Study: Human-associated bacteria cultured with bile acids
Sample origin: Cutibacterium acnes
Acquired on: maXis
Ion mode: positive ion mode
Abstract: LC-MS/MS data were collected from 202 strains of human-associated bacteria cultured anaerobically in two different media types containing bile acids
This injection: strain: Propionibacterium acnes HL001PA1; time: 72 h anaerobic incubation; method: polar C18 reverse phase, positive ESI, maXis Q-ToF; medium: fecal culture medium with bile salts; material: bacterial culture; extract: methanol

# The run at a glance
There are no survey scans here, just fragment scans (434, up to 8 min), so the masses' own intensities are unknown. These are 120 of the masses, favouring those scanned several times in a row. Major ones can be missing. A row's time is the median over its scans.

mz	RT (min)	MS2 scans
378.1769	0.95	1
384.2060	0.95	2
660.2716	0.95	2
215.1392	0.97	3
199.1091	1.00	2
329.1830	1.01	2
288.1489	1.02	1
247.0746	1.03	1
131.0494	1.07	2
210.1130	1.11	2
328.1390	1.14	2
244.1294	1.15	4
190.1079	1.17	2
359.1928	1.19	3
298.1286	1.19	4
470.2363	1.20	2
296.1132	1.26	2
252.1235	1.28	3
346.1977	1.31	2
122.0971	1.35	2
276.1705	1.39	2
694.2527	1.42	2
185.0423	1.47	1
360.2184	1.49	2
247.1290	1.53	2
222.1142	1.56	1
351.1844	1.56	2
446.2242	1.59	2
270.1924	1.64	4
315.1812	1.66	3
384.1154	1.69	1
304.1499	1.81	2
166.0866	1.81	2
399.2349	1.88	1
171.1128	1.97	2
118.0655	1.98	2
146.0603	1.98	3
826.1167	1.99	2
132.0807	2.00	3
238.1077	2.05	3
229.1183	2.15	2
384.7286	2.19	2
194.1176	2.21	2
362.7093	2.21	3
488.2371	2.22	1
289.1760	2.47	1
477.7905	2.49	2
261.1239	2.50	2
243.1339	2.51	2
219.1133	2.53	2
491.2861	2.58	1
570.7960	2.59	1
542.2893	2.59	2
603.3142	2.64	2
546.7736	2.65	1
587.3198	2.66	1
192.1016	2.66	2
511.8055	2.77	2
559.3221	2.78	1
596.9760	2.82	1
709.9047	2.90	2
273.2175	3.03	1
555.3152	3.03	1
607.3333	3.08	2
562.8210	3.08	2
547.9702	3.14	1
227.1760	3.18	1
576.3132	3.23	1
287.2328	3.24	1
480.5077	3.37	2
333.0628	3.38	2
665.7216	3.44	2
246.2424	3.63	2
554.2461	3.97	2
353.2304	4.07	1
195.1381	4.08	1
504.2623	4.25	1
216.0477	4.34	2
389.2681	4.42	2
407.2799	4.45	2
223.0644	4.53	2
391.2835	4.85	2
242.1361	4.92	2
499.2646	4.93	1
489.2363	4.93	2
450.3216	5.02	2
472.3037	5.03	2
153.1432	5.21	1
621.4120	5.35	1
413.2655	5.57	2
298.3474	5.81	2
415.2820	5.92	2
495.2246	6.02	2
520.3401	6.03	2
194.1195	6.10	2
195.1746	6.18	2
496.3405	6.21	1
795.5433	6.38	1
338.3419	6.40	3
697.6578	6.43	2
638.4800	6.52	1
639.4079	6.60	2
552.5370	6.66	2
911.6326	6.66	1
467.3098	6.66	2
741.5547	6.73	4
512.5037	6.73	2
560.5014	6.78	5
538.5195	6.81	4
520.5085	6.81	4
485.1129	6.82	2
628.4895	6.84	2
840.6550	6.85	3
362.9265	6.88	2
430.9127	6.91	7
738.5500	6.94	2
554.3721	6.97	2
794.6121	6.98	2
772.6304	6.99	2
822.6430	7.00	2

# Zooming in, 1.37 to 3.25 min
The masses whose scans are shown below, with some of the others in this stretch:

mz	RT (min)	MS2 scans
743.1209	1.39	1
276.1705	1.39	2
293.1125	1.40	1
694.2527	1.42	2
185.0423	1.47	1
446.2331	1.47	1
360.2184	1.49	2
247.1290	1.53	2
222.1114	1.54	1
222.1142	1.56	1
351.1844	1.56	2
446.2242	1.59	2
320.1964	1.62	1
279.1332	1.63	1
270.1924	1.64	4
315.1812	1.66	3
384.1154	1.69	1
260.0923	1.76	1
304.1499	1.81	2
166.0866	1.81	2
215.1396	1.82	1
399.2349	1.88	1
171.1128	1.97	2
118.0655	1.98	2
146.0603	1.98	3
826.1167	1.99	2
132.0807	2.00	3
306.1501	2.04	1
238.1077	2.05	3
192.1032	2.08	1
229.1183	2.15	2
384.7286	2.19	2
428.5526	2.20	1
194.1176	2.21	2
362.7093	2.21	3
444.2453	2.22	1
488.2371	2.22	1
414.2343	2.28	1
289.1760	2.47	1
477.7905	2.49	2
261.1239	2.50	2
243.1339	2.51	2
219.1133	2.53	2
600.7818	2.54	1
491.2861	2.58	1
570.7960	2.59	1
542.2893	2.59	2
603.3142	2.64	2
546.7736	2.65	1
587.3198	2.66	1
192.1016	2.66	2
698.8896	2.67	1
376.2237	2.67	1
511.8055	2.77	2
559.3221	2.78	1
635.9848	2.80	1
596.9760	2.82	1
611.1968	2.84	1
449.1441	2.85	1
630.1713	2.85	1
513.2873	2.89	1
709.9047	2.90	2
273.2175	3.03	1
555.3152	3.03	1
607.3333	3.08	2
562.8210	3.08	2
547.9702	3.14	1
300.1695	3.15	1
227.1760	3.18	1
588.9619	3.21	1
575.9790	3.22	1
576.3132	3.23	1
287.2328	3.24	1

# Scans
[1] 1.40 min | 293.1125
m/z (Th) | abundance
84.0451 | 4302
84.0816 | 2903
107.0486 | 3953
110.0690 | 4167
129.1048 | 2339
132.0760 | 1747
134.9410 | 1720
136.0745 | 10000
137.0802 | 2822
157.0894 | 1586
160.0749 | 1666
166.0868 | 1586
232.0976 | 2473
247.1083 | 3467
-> Ion formula probably C14H17N2O5+. A better scan would help confirm this.

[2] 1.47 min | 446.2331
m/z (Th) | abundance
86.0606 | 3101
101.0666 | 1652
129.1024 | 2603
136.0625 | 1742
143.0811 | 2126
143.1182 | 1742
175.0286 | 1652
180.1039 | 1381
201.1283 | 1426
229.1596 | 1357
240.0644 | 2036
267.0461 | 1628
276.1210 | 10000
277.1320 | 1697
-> Low-mass fragments fit 143.1182 C7H15N2O+, 143.0811 C6H11N2O2+, 129.1024 C6H13N2O+, 86.0606 C4H8NO+.

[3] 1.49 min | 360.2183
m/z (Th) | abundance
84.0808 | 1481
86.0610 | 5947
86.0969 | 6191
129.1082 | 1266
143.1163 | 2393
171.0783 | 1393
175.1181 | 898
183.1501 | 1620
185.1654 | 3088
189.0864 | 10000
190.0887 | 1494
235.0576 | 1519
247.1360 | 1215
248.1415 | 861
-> Ion formula probably C21H30NO4+. A better scan would help confirm this. Much of the strong signal is not assigned to this ion.

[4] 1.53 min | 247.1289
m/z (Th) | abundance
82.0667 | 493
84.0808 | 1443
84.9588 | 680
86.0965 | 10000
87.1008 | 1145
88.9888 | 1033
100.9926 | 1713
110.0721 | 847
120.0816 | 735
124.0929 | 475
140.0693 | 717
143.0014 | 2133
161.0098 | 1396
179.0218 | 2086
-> Ion formula probably C10H19N2O5+.
Ranked candidates for C10H18N2O5 [M+H]+: Ile-Asp, CCC(C)C(N)C(=O)NC(CC(=O)O)C(=O)O 0.16 | Leu-Asp, CC(C)CC(N)C(=O)NC(CC(=O)O)C(=O)O 0.05 | Asp-Ile, CCC(C)C(NC(=O)C(N)CC(=O)O)C(=O)O 0.04 | other 0.75
Annotated peaks: 84.0808 C5H10N+ | 86.0965 C5H12N+ | 120.0816 C8H10N+

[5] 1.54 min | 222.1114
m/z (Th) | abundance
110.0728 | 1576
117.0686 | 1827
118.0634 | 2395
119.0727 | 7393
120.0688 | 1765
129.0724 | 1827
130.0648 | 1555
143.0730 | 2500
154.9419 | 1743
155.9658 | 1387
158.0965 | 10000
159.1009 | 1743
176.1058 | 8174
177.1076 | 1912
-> Composition C12H16NO3+; not identified further. A better scan would help confirm this.

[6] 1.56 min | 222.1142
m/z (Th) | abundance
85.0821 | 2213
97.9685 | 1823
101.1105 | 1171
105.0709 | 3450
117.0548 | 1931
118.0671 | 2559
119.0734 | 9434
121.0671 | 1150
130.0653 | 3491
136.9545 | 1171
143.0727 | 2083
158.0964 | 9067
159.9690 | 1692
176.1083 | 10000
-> Precursor loses CH2O2 to 176.1083. Low-mass fragments fit 158.0964 C11H12N+, 130.0653 C9H8N+, 117.0548 C5H9O3+. Commonly read as 130.0653 (indole methylene), though other structures fit.

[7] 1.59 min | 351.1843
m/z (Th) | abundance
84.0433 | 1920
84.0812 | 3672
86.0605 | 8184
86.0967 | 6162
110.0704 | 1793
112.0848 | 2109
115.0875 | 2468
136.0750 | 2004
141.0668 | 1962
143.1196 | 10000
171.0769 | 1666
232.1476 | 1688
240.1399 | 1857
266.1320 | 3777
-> Ion formula probably C19H28ClN2O2+. A better scan would help confirm this.

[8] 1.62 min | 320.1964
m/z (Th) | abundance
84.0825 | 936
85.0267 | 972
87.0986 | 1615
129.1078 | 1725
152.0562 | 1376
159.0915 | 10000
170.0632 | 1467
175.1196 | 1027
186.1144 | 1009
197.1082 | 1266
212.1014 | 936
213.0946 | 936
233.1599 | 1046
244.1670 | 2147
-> Low-mass fragments fit 159.0915 C10H11N2+. Commonly read as 159.0915 (tryptophan immonium), though other structures fit.

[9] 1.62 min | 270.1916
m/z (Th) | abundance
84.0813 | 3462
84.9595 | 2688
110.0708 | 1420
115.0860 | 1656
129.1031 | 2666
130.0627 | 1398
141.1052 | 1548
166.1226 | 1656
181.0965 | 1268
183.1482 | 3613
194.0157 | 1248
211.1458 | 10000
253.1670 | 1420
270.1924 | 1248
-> Ion formula probably C12H24N5O2+. A better scan would help confirm this.

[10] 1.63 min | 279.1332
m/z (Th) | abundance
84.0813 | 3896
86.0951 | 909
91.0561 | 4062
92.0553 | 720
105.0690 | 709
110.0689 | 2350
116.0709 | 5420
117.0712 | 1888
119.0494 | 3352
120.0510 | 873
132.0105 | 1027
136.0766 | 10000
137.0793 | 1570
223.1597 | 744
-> Ion formula probably C14H19N2O4+.
Ranked candidates for C14H18N2O4 [M+H]+: tyrosyl-proline, NC(Cc1ccc(O)cc1)C(=O)N1CCCC1C(=O)O 0.15 | other 0.85
Annotated peaks: 84.0813 C5H10N+ | 105.0690 C8H9+ | 116.0709 C5H10NO2+ | 119.0494 C8H7O+ | 136.0766 C8H10NO+

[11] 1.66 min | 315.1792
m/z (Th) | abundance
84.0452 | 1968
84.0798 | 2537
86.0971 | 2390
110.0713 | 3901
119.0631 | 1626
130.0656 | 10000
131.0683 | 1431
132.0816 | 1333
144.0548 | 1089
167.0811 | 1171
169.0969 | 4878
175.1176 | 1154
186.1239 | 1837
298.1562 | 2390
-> Low-mass fragments fit 130.0656 C9H8N+, 110.0713 C5H8N3+. Commonly read as 130.0656 (indole methylene), 110.0713 (histidine immonium), though other structures fit.

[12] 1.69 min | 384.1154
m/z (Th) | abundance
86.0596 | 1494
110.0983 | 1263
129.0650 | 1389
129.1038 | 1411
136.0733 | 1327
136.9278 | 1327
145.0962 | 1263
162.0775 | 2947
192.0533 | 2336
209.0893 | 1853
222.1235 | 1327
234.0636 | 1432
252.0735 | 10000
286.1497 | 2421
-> Tentatively S-N6-succinyladenosine, O=C(O)CC(Nc1ncnc2c1ncn2C1OC(CO)C(O)C1O)C(=O)O (C14H17N5O8, [M+H]+).
Ranked candidates for C14H17N5O8 [M+H]+: S-N6-succinyladenosine, O=C(O)CC(Nc1ncnc2c1ncn2C1OC(CO)C(O)C1O)C(=O)O 0.53 | Nc1nc2c(c(=O)[nH]1)n(CC=CC(=O)O)c(=O)n2C1OC(CO)C(O)C1O 0.04 | other 0.43
Annotated peaks: 86.0596 C4H8NO+ | 129.0650 C5H9N2O2+ | 162.0775 C7H8N5+ | 192.0533 C9H8N2O3+• | 222.1235 C11H16N3O2+ | 234.0636 C11H10N2O4+• | 252.0735 C9H10N5O4+

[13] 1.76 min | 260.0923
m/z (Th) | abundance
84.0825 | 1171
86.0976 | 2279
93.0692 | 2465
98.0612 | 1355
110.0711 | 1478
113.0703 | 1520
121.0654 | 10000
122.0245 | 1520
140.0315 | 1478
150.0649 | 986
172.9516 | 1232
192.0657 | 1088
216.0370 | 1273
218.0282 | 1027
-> C14H14NO4+; most likely C14H13NO4 as [M+H]+. No structure assigned. A better scan would help confirm this.
Annotated peaks: 93.0692 C7H9+ | 121.0654 C8H9O+ | 122.0245 C6H4NO2+ | 192.0657 C10H10NO3+ (loss of C4H4O)

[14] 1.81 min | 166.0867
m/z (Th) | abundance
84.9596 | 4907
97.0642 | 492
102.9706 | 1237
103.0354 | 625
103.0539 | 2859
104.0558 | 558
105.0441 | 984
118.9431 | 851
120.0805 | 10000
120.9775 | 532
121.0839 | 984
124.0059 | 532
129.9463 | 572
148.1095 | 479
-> [M+H]+ of C9H11NO2, probably Phenylalanine, NC(Cc1ccccc1)C(=O)O. A better scan would help confirm this.
Ranked candidates for C9H11NO2 [M+H]+: Phenylalanine, NC(Cc1ccccc1)C(=O)O 0.79 | other 0.21
Annotated peaks: 97.0642 C6H9O+ (loss of C3H3NO) | 103.0539 C8H7+ (loss of CH5NO2) | 120.0805 C8H10N+ phenylalanine immonium

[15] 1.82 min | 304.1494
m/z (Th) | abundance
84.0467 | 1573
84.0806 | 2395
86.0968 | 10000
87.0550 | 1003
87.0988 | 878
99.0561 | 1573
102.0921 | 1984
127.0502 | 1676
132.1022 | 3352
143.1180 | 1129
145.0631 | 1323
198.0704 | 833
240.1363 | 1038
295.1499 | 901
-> Composition C12H22N3O6+; not identified further. A better scan would help confirm this.
Ranked candidates for C12H21N3O6 [M+H]+: Asp-Gly-Leu, CC(C)CC(NC(=O)CNC(=O)C(N)CC(=O)O)C(=O)O 0.19 | Asp-Gly-Ile, CCC(C)C(NC(=O)CNC(=O)C(N)CC(=O)O)C(=O)O 0.05 | Gly-Asp-Ile, CCC(C)C(NC(=O)C(CC(=O)O)NC(=O)CN)C(=O)O 0.04 | Leu-Gly-Asp, CC(C)CC(N)C(=O)NCC(=O)NC(CC(=O)O)C(=O)O 0.04 | other 0.68
Annotated peaks: 84.0806 C5H10N+ | 86.0968 C5H12N+ | 87.0550 C3H7N2O+ | 99.0561 C4H7N2O+ | 102.0921 C5H12NO+ | 127.0502 C5H7N2O2+ | 132.1022 C6H14NO2+ | 143.1180 C7H15N2O+ | 145.0631 C8H7N3+•

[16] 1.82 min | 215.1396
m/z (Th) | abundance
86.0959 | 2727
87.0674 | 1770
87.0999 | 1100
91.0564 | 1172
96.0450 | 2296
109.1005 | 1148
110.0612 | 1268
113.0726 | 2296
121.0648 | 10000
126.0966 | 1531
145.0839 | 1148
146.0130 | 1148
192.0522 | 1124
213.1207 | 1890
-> Ion formula probably C10H19N2O3+. A better scan would help confirm this.
Annotated peaks: 86.0959 C5H12N+ | 96.0450 C5H6NO+ | 109.1005 C8H13+ | 121.0648 C8H9O+

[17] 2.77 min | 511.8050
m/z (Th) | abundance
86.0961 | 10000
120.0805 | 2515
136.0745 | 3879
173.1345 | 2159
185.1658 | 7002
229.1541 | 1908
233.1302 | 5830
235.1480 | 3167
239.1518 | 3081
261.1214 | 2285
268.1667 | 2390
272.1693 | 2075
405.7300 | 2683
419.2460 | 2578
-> Low-mass fragments fit 120.0805 C8H10N+, 86.0961 C5H12N+. Commonly read as 120.0805 (phenylalanine immonium), 86.0961 (leucine or isoleucine immonium), though other structures fit.

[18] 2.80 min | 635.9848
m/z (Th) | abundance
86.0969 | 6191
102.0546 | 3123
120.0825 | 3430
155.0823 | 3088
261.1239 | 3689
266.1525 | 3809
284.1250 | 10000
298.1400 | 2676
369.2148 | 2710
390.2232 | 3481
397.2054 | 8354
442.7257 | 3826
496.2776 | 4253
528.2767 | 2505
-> Low-mass fragments fit 102.0546 C4H8NO2+, 86.0969 C5H12N+. Commonly read as 86.0969 (leucine or isoleucine immonium), though other structures fit.

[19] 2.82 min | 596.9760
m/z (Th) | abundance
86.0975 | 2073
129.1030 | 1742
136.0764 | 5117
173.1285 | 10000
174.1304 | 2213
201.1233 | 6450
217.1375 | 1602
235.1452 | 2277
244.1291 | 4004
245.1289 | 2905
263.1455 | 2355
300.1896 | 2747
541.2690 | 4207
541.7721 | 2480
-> Low-mass fragments fit 173.1285 C8H17N2O2+, 136.0764 C8H10NO+. Commonly read as 136.0764 (tyrosine immonium), though other structures fit.

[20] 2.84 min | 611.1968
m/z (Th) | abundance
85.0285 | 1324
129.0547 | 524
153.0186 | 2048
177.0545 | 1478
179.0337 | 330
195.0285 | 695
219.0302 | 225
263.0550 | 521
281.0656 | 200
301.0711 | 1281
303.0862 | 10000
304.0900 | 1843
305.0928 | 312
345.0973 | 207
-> Tentatively Hesperidin, COc1ccc(C2CC(=O)c3c(O)cc(OC4OC(COC5OC(C)C(O)C(O)C5O)C(O)C(O)C4O)cc3O2)cc1O or a related isomer (C28H34O15, [M+H]+).
Annotated peaks: 85.0285 C4H5O2+ | 129.0547 C6H9O3+ | 153.0186 C7H5O4+ | 177.0545 C10H9O3+ | 195.0285 C9H7O5+ | 263.0550 C13H11O6+ | 301.0711 C16H13O6+ | 303.0862 C16H15O6+

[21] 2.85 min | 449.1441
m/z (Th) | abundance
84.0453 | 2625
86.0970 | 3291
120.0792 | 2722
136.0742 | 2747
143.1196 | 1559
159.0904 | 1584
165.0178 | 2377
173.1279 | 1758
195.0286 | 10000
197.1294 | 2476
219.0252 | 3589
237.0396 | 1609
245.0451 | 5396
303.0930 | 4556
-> Low-mass fragments fit 86.0970 C5H12N+. Commonly read as 86.0970 (leucine or isoleucine immonium), though other structures fit.

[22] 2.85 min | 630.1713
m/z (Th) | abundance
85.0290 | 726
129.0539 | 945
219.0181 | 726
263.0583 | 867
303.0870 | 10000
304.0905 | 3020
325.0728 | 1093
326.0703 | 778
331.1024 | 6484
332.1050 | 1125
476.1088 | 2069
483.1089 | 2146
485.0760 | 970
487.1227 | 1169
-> Candidate ion formulas, none certain: C32H28N3O11+, score 0.14. Low-mass fragments fit 85.0290 C4H5O2+.

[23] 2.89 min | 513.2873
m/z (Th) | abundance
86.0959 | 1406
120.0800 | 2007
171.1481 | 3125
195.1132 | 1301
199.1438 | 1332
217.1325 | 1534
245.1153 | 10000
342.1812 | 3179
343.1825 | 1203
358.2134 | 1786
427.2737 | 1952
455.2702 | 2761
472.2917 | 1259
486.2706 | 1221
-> Low-mass fragments fit 86.0959 C5H12N+.

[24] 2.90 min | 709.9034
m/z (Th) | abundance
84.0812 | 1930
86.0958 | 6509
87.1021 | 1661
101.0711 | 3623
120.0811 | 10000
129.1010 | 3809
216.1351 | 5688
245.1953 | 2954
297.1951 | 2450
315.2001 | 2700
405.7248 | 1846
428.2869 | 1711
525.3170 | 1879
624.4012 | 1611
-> Low-mass fragments fit 120.0811 C8H10N+, 101.0711 C4H9N2O+, 84.0812 C5H10N+. Commonly read as 120.0811 (phenylalanine immonium), 84.0812 (lysine or pipecolate immonium), though other structures fit.

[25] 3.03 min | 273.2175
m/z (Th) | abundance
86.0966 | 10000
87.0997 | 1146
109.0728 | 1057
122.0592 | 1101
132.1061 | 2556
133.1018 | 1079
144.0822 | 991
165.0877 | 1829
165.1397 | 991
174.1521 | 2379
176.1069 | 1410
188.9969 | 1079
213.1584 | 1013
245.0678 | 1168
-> Composition C14H29N2O3+; not identified further. A better scan would help confirm this.

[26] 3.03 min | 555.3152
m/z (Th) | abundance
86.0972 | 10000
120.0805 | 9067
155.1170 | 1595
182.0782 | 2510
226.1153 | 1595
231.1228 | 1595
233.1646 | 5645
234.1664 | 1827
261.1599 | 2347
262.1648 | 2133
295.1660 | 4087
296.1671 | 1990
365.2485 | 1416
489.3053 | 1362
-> Ion formula probably C30H43N4O6+. A better scan would help confirm this.
Annotated peaks: 86.0972 C5H12N+ | 120.0805 C8H10N+ | 231.1228 C11H19O5+ | 233.1646 C14H21N2O+ | 261.1599 C15H21N2O2+ | 262.1648 C12H24NO5+ | 295.1660 C15H23N2O4+ | 365.2485 C25H33O2+

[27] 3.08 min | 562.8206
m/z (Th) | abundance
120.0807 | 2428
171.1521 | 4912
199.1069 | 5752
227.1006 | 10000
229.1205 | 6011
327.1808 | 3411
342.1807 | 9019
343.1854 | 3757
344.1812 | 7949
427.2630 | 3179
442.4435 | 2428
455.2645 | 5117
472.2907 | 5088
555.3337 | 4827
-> Low-mass fragments fit 120.0807 C8H10N+. Commonly read as 120.0807 (phenylalanine immonium), though other structures fit.

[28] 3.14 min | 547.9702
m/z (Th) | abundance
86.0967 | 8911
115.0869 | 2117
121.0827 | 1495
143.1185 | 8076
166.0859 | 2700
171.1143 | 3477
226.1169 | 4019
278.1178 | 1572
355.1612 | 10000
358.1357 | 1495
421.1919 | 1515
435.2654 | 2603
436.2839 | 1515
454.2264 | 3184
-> Low-mass fragments fit 143.1185 C7H15N2O+, 115.0869 C5H11N2O+, 86.0967 C5H12N+. Commonly read as 86.0967 (leucine or isoleucine immonium), though other structures fit.

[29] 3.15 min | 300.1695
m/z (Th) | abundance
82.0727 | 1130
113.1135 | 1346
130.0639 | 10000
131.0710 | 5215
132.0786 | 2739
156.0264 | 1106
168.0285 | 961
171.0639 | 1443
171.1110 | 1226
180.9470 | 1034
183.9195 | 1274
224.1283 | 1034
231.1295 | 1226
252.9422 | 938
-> Composition C17H22N3O2+; not identified further. A better scan would help confirm this. Much of the strong signal is not assigned to this ion.

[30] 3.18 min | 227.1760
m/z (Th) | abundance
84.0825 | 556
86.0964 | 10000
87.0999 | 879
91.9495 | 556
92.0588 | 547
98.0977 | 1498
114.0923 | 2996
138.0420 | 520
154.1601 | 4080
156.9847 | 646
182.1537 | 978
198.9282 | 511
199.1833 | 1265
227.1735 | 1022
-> C12H23N2O2+; most likely C12H22N2O2 as [M+H]+. No structure assigned. A better scan would help confirm this.
Ranked candidates for C12H22N2O2 [M+H]+: Cyclo(L-leucyl-leucyl), CC(C)CC1NC(=O)C(CC(C)C)NC1=O 0.30 | Cyclo-(Leu-Ile), CCC(C)C1N=C(O)C(CC(C)C)N=C1O 0.09 | cyclo(L-isoleucyl-isoleucyl), CCC(C)C1NC(=O)C(C(C)CC)NC1=O 0.05 | other 0.56
Annotated peaks: 86.0964 C5H12N+ | 114.0923 C6H12NO+ | 182.1537 C11H20NO+ (loss of CH3NO) | 227.1735 C12H23N2O2+ precursor

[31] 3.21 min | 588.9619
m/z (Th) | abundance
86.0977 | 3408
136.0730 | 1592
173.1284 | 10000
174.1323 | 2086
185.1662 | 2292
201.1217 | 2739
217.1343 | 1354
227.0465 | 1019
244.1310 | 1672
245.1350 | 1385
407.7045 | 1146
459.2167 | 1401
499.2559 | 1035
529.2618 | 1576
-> Low-mass fragments fit 173.1284 C8H17N2O2+.

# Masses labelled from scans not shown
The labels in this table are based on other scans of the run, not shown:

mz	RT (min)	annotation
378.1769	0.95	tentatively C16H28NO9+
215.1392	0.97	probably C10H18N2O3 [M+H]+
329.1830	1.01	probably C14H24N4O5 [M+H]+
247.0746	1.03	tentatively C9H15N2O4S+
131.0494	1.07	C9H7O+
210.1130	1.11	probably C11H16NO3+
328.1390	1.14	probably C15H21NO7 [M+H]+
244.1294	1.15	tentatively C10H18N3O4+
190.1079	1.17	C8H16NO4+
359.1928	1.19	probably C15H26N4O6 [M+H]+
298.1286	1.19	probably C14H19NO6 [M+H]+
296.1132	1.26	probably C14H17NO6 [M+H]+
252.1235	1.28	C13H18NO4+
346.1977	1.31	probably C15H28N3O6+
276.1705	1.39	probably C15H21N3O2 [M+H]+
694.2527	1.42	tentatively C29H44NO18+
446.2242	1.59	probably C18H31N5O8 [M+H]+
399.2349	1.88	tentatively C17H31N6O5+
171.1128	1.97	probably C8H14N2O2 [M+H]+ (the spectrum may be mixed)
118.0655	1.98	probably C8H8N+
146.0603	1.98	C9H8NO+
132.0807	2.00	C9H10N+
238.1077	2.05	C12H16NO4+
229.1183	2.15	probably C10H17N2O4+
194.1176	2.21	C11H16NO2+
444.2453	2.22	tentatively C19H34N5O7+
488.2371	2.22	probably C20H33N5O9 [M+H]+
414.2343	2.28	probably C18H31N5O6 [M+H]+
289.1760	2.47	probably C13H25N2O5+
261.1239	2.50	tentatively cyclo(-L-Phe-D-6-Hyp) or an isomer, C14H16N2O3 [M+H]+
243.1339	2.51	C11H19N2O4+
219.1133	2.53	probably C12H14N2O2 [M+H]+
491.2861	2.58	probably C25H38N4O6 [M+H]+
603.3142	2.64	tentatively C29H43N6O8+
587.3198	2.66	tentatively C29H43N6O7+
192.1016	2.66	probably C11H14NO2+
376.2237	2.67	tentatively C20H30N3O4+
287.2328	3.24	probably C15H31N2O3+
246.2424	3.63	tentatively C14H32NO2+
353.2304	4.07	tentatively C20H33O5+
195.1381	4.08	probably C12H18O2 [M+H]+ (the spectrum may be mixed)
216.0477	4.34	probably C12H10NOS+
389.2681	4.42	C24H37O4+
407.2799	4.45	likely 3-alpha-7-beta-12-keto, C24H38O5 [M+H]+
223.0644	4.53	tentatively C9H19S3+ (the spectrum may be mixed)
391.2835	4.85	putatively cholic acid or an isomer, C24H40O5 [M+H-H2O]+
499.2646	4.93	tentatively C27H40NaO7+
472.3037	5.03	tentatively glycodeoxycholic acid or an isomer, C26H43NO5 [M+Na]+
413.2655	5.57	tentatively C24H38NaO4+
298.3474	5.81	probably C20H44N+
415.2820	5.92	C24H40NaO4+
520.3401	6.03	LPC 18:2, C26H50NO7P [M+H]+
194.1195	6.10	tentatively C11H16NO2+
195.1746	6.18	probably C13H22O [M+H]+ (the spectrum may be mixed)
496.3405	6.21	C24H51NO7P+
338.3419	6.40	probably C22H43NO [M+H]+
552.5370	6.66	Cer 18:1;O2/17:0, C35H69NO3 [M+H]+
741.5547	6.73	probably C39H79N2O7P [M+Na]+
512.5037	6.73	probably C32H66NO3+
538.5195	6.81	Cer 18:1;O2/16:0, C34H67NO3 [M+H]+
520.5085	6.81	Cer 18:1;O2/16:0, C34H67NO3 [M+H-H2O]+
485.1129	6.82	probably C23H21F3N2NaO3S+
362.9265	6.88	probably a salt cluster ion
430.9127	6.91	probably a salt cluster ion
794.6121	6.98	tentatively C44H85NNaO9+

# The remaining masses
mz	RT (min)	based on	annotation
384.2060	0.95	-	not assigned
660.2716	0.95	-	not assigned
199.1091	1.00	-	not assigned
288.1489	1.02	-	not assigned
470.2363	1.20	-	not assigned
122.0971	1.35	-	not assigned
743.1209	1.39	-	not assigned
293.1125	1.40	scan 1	tentatively C14H17N2O5+
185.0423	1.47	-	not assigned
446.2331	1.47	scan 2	not assigned
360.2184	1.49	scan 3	tentatively C21H30NO4+ (the spectrum may be mixed)
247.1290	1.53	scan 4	tentatively C10H19N2O5+
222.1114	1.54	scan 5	probably C12H16NO3+
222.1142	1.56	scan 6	not assigned
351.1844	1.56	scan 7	tentatively C19H28ClN2O2+
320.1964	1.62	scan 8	not assigned
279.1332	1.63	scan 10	tentatively C14H19N2O4+
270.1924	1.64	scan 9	tentatively C12H24N5O2+
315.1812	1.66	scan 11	not assigned
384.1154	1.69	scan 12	tentatively S-N6-succinyladenosine, C14H17N5O8 [M+H]+
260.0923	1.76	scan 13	probably C14H13NO4 [M+H]+
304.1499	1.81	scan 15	probably C12H22N3O6+
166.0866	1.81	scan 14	likely Phenylalanine, C9H11NO2 [M+H]+
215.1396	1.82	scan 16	tentatively C10H19N2O3+
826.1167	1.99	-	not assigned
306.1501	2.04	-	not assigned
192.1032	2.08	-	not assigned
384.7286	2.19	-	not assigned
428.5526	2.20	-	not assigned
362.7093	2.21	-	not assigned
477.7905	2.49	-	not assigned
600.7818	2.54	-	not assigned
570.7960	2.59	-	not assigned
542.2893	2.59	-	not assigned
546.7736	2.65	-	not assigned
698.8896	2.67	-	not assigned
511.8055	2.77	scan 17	not assigned
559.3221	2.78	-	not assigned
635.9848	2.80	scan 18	not assigned
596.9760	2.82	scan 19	not assigned
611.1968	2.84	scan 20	tentatively Hesperidin or an isomer, C28H34O15 [M+H]+
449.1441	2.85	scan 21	not assigned
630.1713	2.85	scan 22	not assigned
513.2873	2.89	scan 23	not assigned
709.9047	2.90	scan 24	not assigned
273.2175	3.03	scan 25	probably C14H29N2O3+
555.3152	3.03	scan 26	tentatively C30H43N4O6+
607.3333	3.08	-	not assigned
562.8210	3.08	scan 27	not assigned
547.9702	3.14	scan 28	not assigned
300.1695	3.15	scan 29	probably C17H22N3O2+ (the spectrum may be mixed)
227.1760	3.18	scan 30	probably C12H22N2O2 [M+H]+
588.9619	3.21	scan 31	not assigned
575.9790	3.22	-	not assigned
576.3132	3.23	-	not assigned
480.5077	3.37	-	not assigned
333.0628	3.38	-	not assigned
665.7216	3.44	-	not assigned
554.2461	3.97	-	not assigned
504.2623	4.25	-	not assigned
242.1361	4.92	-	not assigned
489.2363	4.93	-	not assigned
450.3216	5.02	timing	probably [M+H]+ of the molecule that gives 472.3037 (tentatively glycodeoxycholic acid or an isomer)
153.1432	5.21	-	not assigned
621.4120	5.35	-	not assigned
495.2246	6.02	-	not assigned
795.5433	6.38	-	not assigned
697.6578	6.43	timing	probably [2M+Na]+ of the molecule that gives 338.3419 (C22H43NO)
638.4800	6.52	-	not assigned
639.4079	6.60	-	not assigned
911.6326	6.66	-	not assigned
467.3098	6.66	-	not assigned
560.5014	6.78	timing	probably [M+Na]+ of the molecule that gives 538.5195 (Cer 18:1;O2/16:0)
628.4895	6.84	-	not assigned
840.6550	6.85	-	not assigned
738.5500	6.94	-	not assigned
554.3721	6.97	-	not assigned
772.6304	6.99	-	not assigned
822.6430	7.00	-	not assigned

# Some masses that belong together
- At 5.03 min, 2 masses probably come from one molecule, tentatively glycodeoxycholic acid or an isomer (C26H43NO5): 472.3037 [M+Na]+ and 450.3216 [M+H]+.
- At 6.40 min, 2 masses probably come from one molecule, C22H43NO: 338.3419 [M+H]+ and 697.6578 [2M+Na]+.
- At 6.81 min, 2 masses probably come from one molecule, Cer 18:1;O2/16:0 (C34H67NO3): 538.5195 [M+H]+ and 560.5014 [M+Na]+.